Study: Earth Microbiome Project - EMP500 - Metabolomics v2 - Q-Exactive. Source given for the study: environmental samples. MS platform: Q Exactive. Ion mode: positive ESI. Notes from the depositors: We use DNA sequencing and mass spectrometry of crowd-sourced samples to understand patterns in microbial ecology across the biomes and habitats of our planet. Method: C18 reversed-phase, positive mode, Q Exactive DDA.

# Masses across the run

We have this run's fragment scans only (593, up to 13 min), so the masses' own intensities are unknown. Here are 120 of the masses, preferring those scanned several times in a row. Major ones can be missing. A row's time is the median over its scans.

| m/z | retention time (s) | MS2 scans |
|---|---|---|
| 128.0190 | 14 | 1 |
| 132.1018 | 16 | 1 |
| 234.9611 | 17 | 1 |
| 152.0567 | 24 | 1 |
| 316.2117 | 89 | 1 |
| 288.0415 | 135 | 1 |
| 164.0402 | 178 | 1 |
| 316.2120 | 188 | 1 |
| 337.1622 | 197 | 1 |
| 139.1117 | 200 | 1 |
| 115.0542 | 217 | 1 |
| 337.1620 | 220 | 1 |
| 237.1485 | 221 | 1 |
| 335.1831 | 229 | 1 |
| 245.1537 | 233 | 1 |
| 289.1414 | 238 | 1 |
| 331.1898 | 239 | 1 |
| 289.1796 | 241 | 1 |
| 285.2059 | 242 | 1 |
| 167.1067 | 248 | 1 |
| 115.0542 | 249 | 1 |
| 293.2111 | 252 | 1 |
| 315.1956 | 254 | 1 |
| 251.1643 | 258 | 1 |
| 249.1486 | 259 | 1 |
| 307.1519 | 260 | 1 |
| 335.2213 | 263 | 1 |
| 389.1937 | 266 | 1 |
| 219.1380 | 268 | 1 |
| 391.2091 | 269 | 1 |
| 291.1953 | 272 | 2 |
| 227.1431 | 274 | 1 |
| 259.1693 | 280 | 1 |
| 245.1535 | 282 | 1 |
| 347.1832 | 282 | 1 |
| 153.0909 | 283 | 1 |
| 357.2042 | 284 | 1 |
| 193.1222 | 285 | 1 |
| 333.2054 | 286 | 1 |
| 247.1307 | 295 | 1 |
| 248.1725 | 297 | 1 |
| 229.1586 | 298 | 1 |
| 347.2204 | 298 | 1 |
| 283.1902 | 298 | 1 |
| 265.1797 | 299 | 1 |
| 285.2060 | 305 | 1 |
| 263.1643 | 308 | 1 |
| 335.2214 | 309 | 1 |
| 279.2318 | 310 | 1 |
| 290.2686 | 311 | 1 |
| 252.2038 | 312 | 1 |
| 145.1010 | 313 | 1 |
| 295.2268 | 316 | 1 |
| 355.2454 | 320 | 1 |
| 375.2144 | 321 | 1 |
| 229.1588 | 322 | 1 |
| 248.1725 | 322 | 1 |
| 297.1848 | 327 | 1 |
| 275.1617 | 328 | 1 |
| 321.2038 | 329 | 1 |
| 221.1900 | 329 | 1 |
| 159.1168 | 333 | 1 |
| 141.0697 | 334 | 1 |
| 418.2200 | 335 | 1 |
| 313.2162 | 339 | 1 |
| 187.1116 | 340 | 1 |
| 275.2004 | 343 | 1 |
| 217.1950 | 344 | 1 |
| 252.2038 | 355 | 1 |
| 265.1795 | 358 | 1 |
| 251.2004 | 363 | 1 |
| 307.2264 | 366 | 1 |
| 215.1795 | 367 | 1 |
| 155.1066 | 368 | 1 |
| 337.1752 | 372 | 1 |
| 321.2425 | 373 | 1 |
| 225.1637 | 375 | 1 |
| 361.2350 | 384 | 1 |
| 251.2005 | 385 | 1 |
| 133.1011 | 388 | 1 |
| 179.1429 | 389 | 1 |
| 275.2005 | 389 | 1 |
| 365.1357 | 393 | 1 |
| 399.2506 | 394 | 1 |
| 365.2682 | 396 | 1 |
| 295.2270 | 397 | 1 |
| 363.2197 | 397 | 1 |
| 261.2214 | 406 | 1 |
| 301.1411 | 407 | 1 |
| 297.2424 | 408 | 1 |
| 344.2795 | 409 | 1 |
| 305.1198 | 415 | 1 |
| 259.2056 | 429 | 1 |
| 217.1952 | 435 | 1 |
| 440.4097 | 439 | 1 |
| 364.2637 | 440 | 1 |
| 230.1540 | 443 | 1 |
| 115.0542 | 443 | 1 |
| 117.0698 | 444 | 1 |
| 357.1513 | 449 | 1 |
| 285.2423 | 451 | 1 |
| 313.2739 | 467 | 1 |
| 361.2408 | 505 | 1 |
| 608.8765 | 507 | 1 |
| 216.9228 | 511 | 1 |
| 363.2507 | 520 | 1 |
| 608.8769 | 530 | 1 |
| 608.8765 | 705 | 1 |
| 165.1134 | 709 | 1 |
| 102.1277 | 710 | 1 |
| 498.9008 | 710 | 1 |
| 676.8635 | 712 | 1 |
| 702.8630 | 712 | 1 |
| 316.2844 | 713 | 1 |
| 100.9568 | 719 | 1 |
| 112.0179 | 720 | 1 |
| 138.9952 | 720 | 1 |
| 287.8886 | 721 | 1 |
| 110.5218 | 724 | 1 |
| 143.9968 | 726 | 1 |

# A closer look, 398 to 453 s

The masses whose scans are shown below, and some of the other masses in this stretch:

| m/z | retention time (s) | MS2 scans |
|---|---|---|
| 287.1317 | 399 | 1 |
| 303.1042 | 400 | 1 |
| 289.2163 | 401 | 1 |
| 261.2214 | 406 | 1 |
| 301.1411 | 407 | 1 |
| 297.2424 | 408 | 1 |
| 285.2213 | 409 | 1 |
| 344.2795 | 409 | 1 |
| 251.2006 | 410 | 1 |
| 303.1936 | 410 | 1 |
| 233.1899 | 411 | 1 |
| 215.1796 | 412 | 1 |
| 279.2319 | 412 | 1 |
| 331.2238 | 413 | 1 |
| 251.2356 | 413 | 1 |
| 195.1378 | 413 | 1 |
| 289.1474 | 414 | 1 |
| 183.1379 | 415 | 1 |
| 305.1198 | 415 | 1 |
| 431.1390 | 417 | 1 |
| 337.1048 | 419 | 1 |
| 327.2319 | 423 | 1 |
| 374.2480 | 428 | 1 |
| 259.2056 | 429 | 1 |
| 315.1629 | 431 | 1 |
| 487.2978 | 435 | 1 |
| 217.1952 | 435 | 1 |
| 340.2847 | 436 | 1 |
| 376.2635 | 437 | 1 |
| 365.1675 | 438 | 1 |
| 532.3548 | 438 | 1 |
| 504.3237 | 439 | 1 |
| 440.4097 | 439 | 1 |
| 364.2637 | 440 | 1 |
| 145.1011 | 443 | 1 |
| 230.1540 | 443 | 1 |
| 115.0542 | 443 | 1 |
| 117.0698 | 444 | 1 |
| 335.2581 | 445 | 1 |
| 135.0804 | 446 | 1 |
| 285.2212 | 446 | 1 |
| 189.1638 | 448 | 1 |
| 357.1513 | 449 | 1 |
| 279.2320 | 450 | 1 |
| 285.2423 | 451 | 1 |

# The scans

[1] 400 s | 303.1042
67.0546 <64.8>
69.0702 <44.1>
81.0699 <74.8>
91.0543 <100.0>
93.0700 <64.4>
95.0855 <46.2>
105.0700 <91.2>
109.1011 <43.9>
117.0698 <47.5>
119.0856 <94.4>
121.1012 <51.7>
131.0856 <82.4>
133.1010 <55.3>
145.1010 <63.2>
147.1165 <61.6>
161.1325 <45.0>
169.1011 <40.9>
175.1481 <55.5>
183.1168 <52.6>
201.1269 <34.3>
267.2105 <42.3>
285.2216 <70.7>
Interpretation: Small ions: 169.1011 C13H13+, 161.1325 C12H17+, 147.1165 C11H15+, 119.0856 C9H11+, 117.0698 C9H9+, 109.1011 C8H13+, 105.0700 C8H9+, 95.0855 C7H11+, 93.0700 C7H9+, 91.0543 C7H7+, 81.0699 C6H9+, 69.0702 C5H9+, 67.0546 C5H7+. Commonly read as 91.0543 (benzyl or tropylium), though other structures fit. Candidate ion formulas, none certain: C17H19O3S+ 0.09. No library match.

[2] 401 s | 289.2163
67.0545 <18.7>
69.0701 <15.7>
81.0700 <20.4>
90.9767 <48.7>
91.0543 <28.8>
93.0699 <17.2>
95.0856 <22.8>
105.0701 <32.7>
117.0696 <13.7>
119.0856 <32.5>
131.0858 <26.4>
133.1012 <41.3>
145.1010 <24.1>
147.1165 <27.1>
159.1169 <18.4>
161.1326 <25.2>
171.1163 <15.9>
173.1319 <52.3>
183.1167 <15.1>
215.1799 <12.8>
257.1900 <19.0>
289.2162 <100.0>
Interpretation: Composition C19H29O2+; not identified further.
Fragment ions: m/z 67.0545 C5H7+; m/z 69.0701 C5H9+; m/z 81.0700 C6H9+; m/z 91.0543 C7H7+; m/z 93.0699 C7H9+; m/z 95.0856 C7H11+; m/z 105.0701 C8H9+; m/z 117.0696 C9H9+; m/z 119.0856 C9H11+; m/z 147.1165 C11H15+; m/z 159.1169 C12H15+; m/z 161.1326 C12H17+; m/z 171.1163 C13H15+; m/z 173.1319 C13H17+; m/z 215.1799 C16H23+ (C3H6O2 lost); m/z 257.1900 C18H25O+ (CH4O lost); m/z 289.2162 precursor

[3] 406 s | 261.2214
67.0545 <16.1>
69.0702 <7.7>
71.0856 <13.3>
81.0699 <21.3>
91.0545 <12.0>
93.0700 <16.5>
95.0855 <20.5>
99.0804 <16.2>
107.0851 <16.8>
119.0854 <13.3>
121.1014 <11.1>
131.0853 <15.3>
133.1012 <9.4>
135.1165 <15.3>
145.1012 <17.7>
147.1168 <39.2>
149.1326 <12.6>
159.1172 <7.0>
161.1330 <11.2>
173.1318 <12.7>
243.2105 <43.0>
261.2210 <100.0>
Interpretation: Composition C18H29O+; not identified further. Class: Fatty Acyls.
Fragment ions: m/z 67.0545 C5H7+; m/z 69.0702 C5H9+; m/z 71.0856 C5H11+; m/z 81.0699 C6H9+; m/z 91.0545 C7H7+; m/z 93.0700 C7H9+; m/z 95.0855 C7H11+; m/z 99.0804 C6H11O+; m/z 107.0851 C8H11+; m/z 119.0854 C9H11+; m/z 135.1165 C10H15+; m/z 147.1168 C11H15+; m/z 149.1326 C11H17+; m/z 159.1172 C12H15+; m/z 161.1330 C12H17+; m/z 173.1318 C13H17+ (C5H12O lost); m/z 243.2105 C18H27+ (H2O lost); m/z 261.2210 precursor

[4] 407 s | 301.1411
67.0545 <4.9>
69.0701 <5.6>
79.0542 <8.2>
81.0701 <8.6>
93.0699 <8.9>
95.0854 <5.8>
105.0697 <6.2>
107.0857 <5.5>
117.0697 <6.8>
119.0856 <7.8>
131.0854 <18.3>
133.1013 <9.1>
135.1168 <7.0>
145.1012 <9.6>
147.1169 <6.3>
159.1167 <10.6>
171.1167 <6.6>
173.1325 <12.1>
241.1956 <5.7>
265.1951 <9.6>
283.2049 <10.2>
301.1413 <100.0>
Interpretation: Tentative composition C16H22NaO4+. This scan alone may not settle the call.
Fragment ions: m/z 67.0545 C5H7+; m/z 69.0701 C5H9+; m/z 79.0542 C6H7+; m/z 81.0701 C6H9+; m/z 93.0699 C7H9+; m/z 95.0854 C7H11+; m/z 105.0697 C8H9+; m/z 107.0857 C8H11+; m/z 117.0697 C9H9+; m/z 119.0856 C9H11+; m/z 135.1168 C10H15+; m/z 147.1169 C11H15+; m/z 159.1167 C12H15+; m/z 171.1167 C13H15+; m/z 173.1325 C13H17+; m/z 301.1413 precursor

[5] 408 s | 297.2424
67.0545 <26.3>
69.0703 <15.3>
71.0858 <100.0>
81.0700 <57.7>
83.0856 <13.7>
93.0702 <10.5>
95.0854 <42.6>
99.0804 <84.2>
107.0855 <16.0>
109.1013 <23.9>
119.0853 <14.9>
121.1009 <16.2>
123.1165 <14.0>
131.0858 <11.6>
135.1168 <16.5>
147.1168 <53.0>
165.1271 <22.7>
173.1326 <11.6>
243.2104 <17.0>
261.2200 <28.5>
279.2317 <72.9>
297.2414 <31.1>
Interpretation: Composition C18H33O3+; not identified further.
Fragment ions: m/z 67.0545 C5H7+; m/z 69.0703 C5H9+; m/z 71.0858 C5H11+; m/z 81.0700 C6H9+; m/z 83.0856 C6H11+; m/z 93.0702 C7H9+; m/z 95.0854 C7H11+; m/z 99.0804 C6H11O+; m/z 107.0855 C8H11+; m/z 109.1013 C8H13+; m/z 119.0853 C9H11+; m/z 123.1165 C9H15+; m/z 135.1168 C10H15+; m/z 147.1168 C11H15+; m/z 165.1271 C11H17O+; m/z 243.2104 C18H27+ (3 H2O lost); m/z 279.2317 C18H31O2+ (H2O lost); m/z 297.2414 precursor

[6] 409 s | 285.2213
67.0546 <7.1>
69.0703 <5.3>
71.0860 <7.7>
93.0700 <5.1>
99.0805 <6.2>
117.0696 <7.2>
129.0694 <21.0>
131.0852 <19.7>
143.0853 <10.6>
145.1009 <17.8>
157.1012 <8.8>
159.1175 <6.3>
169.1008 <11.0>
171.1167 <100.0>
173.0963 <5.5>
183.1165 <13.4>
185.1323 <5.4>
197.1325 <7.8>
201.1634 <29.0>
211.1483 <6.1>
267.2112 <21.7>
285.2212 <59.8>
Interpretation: Composition C20H29O+; not identified further.
Fragment ions: m/z 67.0546 C5H7+; m/z 69.0703 C5H9+; m/z 71.0860 C5H11+; m/z 93.0700 C7H9+; m/z 99.0805 C6H11O+; m/z 117.0696 C9H9+; m/z 129.0694 C10H9+; m/z 143.0853 C11H11+; m/z 157.1012 C12H13+; m/z 159.1175 C12H15+; m/z 169.1008 C13H13+; m/z 171.1167 C13H15+; m/z 173.0963 C12H13O+; m/z 183.1165 C14H15+; m/z 185.1323 C14H17+; m/z 197.1325 C15H17+ (C5H12O lost); m/z 201.1634 C15H21+ (C5H8O lost); m/z 211.1483 C16H19+ (C4H10O lost); m/z 267.2112 C20H27+ (H2O lost); m/z 285.2212 precursor

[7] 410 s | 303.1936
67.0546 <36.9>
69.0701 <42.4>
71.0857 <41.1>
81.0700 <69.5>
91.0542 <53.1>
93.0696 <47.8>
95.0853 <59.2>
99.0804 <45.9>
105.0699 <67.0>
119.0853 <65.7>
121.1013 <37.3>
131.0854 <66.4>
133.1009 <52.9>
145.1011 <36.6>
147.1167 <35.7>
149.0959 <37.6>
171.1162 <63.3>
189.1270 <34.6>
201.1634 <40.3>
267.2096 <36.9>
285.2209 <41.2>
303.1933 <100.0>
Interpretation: Ion C17H28NaO3+, likely [M+Na]+ of C17H28O3; structure open.
Fragment ions: m/z 67.0546 C5H7+; m/z 69.0701 C5H9+; m/z 71.0857 C5H11+; m/z 81.0700 C6H9+; m/z 91.0542 C7H7+; m/z 93.0696 C7H9+; m/z 95.0853 C7H11+; m/z 99.0804 C6H11O+; m/z 105.0699 C8H9+; m/z 119.0853 C9H11+; m/z 147.1167 C11H15+; m/z 149.0959 C10H13O+; m/z 189.1270 C13H17O+; m/z 201.1634 C15H21+; m/z 303.1933 precursor

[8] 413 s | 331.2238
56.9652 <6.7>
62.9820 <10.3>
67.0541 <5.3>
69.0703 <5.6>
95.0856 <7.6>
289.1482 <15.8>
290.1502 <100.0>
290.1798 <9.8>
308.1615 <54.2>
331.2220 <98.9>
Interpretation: Small ions: 95.0856 C7H11+, 69.0703 C5H9+, 67.0541 C5H7+. No formula scored well. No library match.

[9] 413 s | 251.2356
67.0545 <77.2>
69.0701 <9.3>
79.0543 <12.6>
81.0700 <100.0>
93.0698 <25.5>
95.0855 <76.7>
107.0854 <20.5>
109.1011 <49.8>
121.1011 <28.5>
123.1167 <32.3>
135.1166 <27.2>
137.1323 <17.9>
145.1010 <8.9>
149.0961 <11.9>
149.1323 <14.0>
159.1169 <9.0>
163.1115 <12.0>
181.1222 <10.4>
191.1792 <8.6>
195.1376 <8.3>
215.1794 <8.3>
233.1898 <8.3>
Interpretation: Small ions: 149.1323 C11H17+, 137.1323 C10H17+, 135.1166 C10H15+, 123.1167 C9H15+, 109.1011 C8H13+, 107.0854 C8H11+, 95.0855 C7H11+, 93.0698 C7H9+, 81.0700 C6H9+, 79.0543 C6H7+, 69.0701 C5H9+, 67.0545 C5H7+. No formula scored well. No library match.

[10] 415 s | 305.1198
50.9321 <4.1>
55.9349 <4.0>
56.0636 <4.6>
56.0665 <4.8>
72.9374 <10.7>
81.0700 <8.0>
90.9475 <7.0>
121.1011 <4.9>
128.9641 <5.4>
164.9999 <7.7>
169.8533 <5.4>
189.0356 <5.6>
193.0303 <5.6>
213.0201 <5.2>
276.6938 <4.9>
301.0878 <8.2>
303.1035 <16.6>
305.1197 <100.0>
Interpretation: Small ions: 81.0700 C6H9+. No formula scored well. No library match.

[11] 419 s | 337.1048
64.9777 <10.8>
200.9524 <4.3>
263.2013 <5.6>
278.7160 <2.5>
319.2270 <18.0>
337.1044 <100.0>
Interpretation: Tentative composition C18H18NaO5+. This scan alone may not settle the call.

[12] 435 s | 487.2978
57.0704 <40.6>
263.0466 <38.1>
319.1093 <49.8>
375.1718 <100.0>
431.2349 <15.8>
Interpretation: Tentatively CC(C)(C)c1cc2c(c(C(C)(C)C)c1)OP(=O)(O)Oc1c(cc(C(C)(C)C)cc1C(C)(C)C)C2 (C29H43O4P, [M+H]+). Class: Organic phosphoric acids and derivatives.
Structure candidates for C29H43O4P [M+H]+, most likely first: CC(C)(C)c1cc2c(c(C(C)(C)C)c1)OP(=O)(O)Oc1c(cc(C(C)(C)C)cc1C(C)(C)C)C2, p=0.53; CC(C)(C)c1ccc2c(C(C)(C)C)c1Cc1c(C(C)(C)C)ccc(c1C(C)(C)C)OP(=O)(O)O2, p=0.04; COP1(=O)Oc2c(cc(C(C)(C)C)cc2C(C)(C)C)-c2cc(C(C)(C)C)cc(C(C)(C)C)c2O1, p=0.04; CC(C)(C)c1cc2c(c(C(C)(C)C)c1)Cc1c(cc(C(C)(C)C)cc1C(C)(C)C)OP(=O)(O)O2, p=0.04; other, p=0.35
Fragment ions: m/z 57.0704 C4H9+; m/z 263.0466 C13H12O4P+; m/z 319.1093 C17H20O4P+; m/z 375.1718 C21H28O4P+; m/z 431.2349 C25H36O4P+ (C4H8 lost)

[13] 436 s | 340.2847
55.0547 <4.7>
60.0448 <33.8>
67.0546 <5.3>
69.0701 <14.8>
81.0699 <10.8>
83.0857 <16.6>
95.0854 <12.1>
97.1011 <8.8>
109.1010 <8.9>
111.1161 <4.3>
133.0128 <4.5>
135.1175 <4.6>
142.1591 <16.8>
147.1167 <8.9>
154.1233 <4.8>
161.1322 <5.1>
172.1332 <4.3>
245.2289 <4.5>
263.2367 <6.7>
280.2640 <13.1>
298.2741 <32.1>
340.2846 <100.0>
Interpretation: Ion C20H38NO3+, likely [M+H]+ of C20H37NO3; structure open. Class: Fatty Acyls.
Fragment ions: m/z 55.0547 C4H7+; m/z 60.0448 C2H6NO+; m/z 67.0546 C5H7+; m/z 69.0701 C5H9+; m/z 81.0699 C6H9+; m/z 83.0857 C6H11+; m/z 95.0854 C7H11+; m/z 97.1011 C7H13+; m/z 109.1010 C8H13+; m/z 111.1161 C8H15+; m/z 135.1175 C10H15+; m/z 142.1591 C9H20N+; m/z 147.1167 C11H15+; m/z 154.1233 C9H16NO+; m/z 161.1322 C12H17+; m/z 172.1332 C9H18NO2+; m/z 263.2367 C18H31O+ (C2H7NO2 lost); m/z 280.2640 C18H34NO+ (C2H4O2 lost); m/z 298.2741 C18H36NO2+ (C2H2O lost); m/z 340.2846 precursor

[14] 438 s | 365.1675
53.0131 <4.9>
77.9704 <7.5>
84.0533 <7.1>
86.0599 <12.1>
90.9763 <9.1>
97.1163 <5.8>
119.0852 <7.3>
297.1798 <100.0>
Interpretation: Small ions: 119.0852 C9H11+, 86.0599 C4H8NO+. No formula scored well. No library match.

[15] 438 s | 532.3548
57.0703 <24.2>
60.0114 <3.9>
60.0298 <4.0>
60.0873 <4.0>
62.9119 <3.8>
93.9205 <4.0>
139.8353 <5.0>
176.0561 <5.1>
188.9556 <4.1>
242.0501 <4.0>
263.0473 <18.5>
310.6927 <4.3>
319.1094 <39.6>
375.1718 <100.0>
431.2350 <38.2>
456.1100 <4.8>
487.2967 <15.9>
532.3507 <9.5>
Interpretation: Losses from the precursor: C2H7N to 487.2967. Small ions: 57.0703 C4H9+. No formula scored well. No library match.

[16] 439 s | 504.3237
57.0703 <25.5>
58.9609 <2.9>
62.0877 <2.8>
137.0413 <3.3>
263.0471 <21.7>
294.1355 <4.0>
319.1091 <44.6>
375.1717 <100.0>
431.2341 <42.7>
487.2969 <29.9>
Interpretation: Appears at about the same time as scan 12, and the two masses fit one molecule, C29H43O4P, as [M+H]+ there and [M+NH4]+ here. Tentatively CC(C)(C)c1cc2c(c(C(C)(C)C)c1)OP(=O)(O)Oc1c(cc(C(C)(C)C)cc1C(C)(C)C)C2 (C29H43O4P, [M+NH4]+).
Structure candidates for C29H43O4P [M+NH4]+, most likely first: CC(C)(C)c1cc2c(c(C(C)(C)C)c1)OP(=O)(O)Oc1c(cc(C(C)(C)C)cc1C(C)(C)C)C2, p=0.62; other, p=0.38
Fragment ions: m/z 57.0703 C4H9+; m/z 263.0471 C13H12O4P+; m/z 319.1091 C17H20O4P+; m/z 375.1717 C21H28O4P+; m/z 431.2341 C25H36O4P+ (C4H11N lost); m/z 487.2969 C29H44O4P+ (NH3 lost)

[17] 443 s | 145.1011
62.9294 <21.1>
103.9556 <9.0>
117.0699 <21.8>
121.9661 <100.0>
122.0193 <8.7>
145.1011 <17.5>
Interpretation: Composition C11H13+; not identified further. This scan alone may not settle the call. Some main peaks are unassigned, so the spectrum may be mixed.

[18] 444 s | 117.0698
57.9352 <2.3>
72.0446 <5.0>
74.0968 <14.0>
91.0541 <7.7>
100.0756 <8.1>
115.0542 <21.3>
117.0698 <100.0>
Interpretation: Composition C9H9+; not identified further.

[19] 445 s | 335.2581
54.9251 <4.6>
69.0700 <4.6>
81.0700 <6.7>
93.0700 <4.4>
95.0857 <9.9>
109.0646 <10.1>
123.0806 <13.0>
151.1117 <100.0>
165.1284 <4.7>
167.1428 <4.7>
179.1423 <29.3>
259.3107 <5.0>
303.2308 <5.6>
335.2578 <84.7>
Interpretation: Ion C21H35O3+, likely [M+H]+ of C21H34O3; structure open.
Structure candidates for C21H34O3 [M+H]+, most likely first: CCCc1oc(C=CCCCCCCCCC(=O)OC)c(C)c1C (in silico), p=0.16; COC(=O)CC(C)CCC1(C)C2=C(CCC1C)C(C)(C)C(=O)CC2, p=0.03; other, p=0.81
Fragment ions: m/z 69.0700 C5H9+; m/z 81.0700 C6H9+; m/z 93.0700 C7H9+; m/z 95.0857 C7H11+; m/z 109.0646 C7H9O+; m/z 123.0806 C8H11O+; m/z 151.1117 C10H15O+; m/z 167.1428 C11H19O+; m/z 179.1423 C12H19O+; m/z 303.2308 C20H31O2+ (CH4O lost); m/z 335.2578 precursor

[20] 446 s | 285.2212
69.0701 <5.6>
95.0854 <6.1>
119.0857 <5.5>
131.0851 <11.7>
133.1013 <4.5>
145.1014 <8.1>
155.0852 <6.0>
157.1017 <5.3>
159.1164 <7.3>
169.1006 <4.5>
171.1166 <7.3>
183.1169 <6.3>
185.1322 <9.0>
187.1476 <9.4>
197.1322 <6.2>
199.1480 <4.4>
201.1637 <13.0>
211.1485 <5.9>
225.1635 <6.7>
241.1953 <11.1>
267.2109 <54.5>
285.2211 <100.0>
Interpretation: Tentatively the lipid FA 20:5 (C20H30O2, [M+H-H2O]+).
Fragment ions: m/z 69.0701 C5H9+; m/z 95.0854 C7H11+; m/z 119.0857 C9H11+; m/z 155.0852 C12H11+; m/z 157.1017 C12H13+; m/z 159.1164 C12H15+; m/z 169.1006 C13H13+; m/z 171.1166 C13H15+; m/z 183.1169 C14H15+; m/z 185.1322 C14H17+; m/z 187.1476 C14H19+ (C6H10O lost); m/z 197.1322 C15H17+ (C5H12O lost); m/z 199.1480 C15H19+ (C5H10O lost); m/z 201.1637 C15H21+ (C5H8O lost); m/z 211.1485 C16H19+ (C4H10O lost); m/z 225.1635 C17H21+ (C3H8O lost); m/z 241.1953 C18H25+ (C2H4O lost); m/z 267.2109 C20H27+ (H2O lost); m/z 285.2211 precursor

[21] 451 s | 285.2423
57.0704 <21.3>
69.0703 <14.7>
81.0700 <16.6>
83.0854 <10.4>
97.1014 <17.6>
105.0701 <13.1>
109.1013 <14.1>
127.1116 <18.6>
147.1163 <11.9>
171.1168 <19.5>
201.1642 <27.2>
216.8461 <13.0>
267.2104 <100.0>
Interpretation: Ion C17H33O3+, likely [M+H]+ of C17H32O3; structure open.
Structure candidates for C17H32O3 [M+H]+, most likely first: 2-tetradecyloxirane-2-carboxylic acid, CCCCCCCCCCCCCCC1(C(=O)O)CO1, p=0.22; Tanikolide, CCCCCCCCCCCC1(CO)CCCC(=O)O1, p=0.08; CCC=CC(CC)CC1(C)CC(CC)C(CCO)OO1, p=0.04; other, p=0.66
Fragment ions: m/z 57.0704 C4H9+; m/z 69.0703 C5H9+; m/z 81.0700 C6H9+; m/z 83.0854 C6H11+; m/z 97.1014 C7H13+; m/z 105.0701 C8H9+; m/z 109.1013 C8H13+; m/z 127.1116 C8H15O+; m/z 147.1163 C11H15+; m/z 201.1642 C15H21+

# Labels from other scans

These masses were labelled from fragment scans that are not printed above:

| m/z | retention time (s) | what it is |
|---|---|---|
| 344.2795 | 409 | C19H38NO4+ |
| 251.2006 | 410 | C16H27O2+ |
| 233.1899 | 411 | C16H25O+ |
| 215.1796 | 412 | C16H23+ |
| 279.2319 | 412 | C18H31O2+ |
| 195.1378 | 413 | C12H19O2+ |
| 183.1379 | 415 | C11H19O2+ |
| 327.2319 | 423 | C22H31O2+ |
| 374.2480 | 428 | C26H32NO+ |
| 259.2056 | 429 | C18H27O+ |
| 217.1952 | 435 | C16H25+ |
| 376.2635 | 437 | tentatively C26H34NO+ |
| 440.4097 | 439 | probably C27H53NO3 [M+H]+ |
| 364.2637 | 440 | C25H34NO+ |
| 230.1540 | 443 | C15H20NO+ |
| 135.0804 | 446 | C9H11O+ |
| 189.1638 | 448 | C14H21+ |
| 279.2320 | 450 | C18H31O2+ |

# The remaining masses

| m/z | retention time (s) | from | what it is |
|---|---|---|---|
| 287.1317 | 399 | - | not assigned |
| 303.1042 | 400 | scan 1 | not assigned |
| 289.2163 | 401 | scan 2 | C19H29O2+ |
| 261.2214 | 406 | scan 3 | C18H29O+ |
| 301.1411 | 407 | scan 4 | tentatively C16H22NaO4+ |
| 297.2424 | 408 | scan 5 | C18H33O3+ |
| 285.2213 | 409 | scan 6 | C20H29O+ |
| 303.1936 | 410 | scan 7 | probably C17H28O3 [M+Na]+ |
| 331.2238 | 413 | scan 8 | not assigned |
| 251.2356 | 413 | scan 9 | not assigned |
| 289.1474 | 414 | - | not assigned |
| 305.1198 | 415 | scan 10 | not assigned |
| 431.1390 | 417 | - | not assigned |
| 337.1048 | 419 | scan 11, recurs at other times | tentatively C18H18NaO5+ (perhaps background, or a peak's tail) |
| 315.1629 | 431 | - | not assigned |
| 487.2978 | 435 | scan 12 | tentatively CC(C)(C)c1cc2c(c(C(C)(C)C)c1)OP(=O)(O)Oc1c(cc(C(C)(C)C)cc1C(C)(C)C)C2, C29H43O4P [M+H]+, usually a lab contaminant |
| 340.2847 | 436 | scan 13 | probably C20H37NO3 [M+H]+ |
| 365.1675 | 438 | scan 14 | not assigned |
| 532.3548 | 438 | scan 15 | not assigned |
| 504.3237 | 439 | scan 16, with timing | probably [M+NH4]+ of the molecule that gives 487.2978 (C29H43O4P), usually a lab contaminant |
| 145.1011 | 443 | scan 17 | probably C11H13+ (the spectrum may be mixed) |
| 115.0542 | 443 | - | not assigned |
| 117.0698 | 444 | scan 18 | probably C9H9+ |
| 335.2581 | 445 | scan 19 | probably C21H34O3 [M+H]+ |
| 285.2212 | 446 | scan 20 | tentatively FA 20:5, C20H30O2 [M+H-H2O]+ |
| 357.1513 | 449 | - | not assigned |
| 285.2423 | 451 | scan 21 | probably C17H32O3 [M+H]+ |

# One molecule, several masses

- At 435 s, 2 masses probably come from one molecule, tentatively CC(C)(C)c1cc2c(c(C(C)(C)C)c1)OP(=O)(O)Oc1c(cc(C(C)(C)C)cc1C(C)(C)C)C2 (C29H43O4P), usually a lab contaminant: 487.2978 [M+H]+ and 504.3237 [M+NH4]+.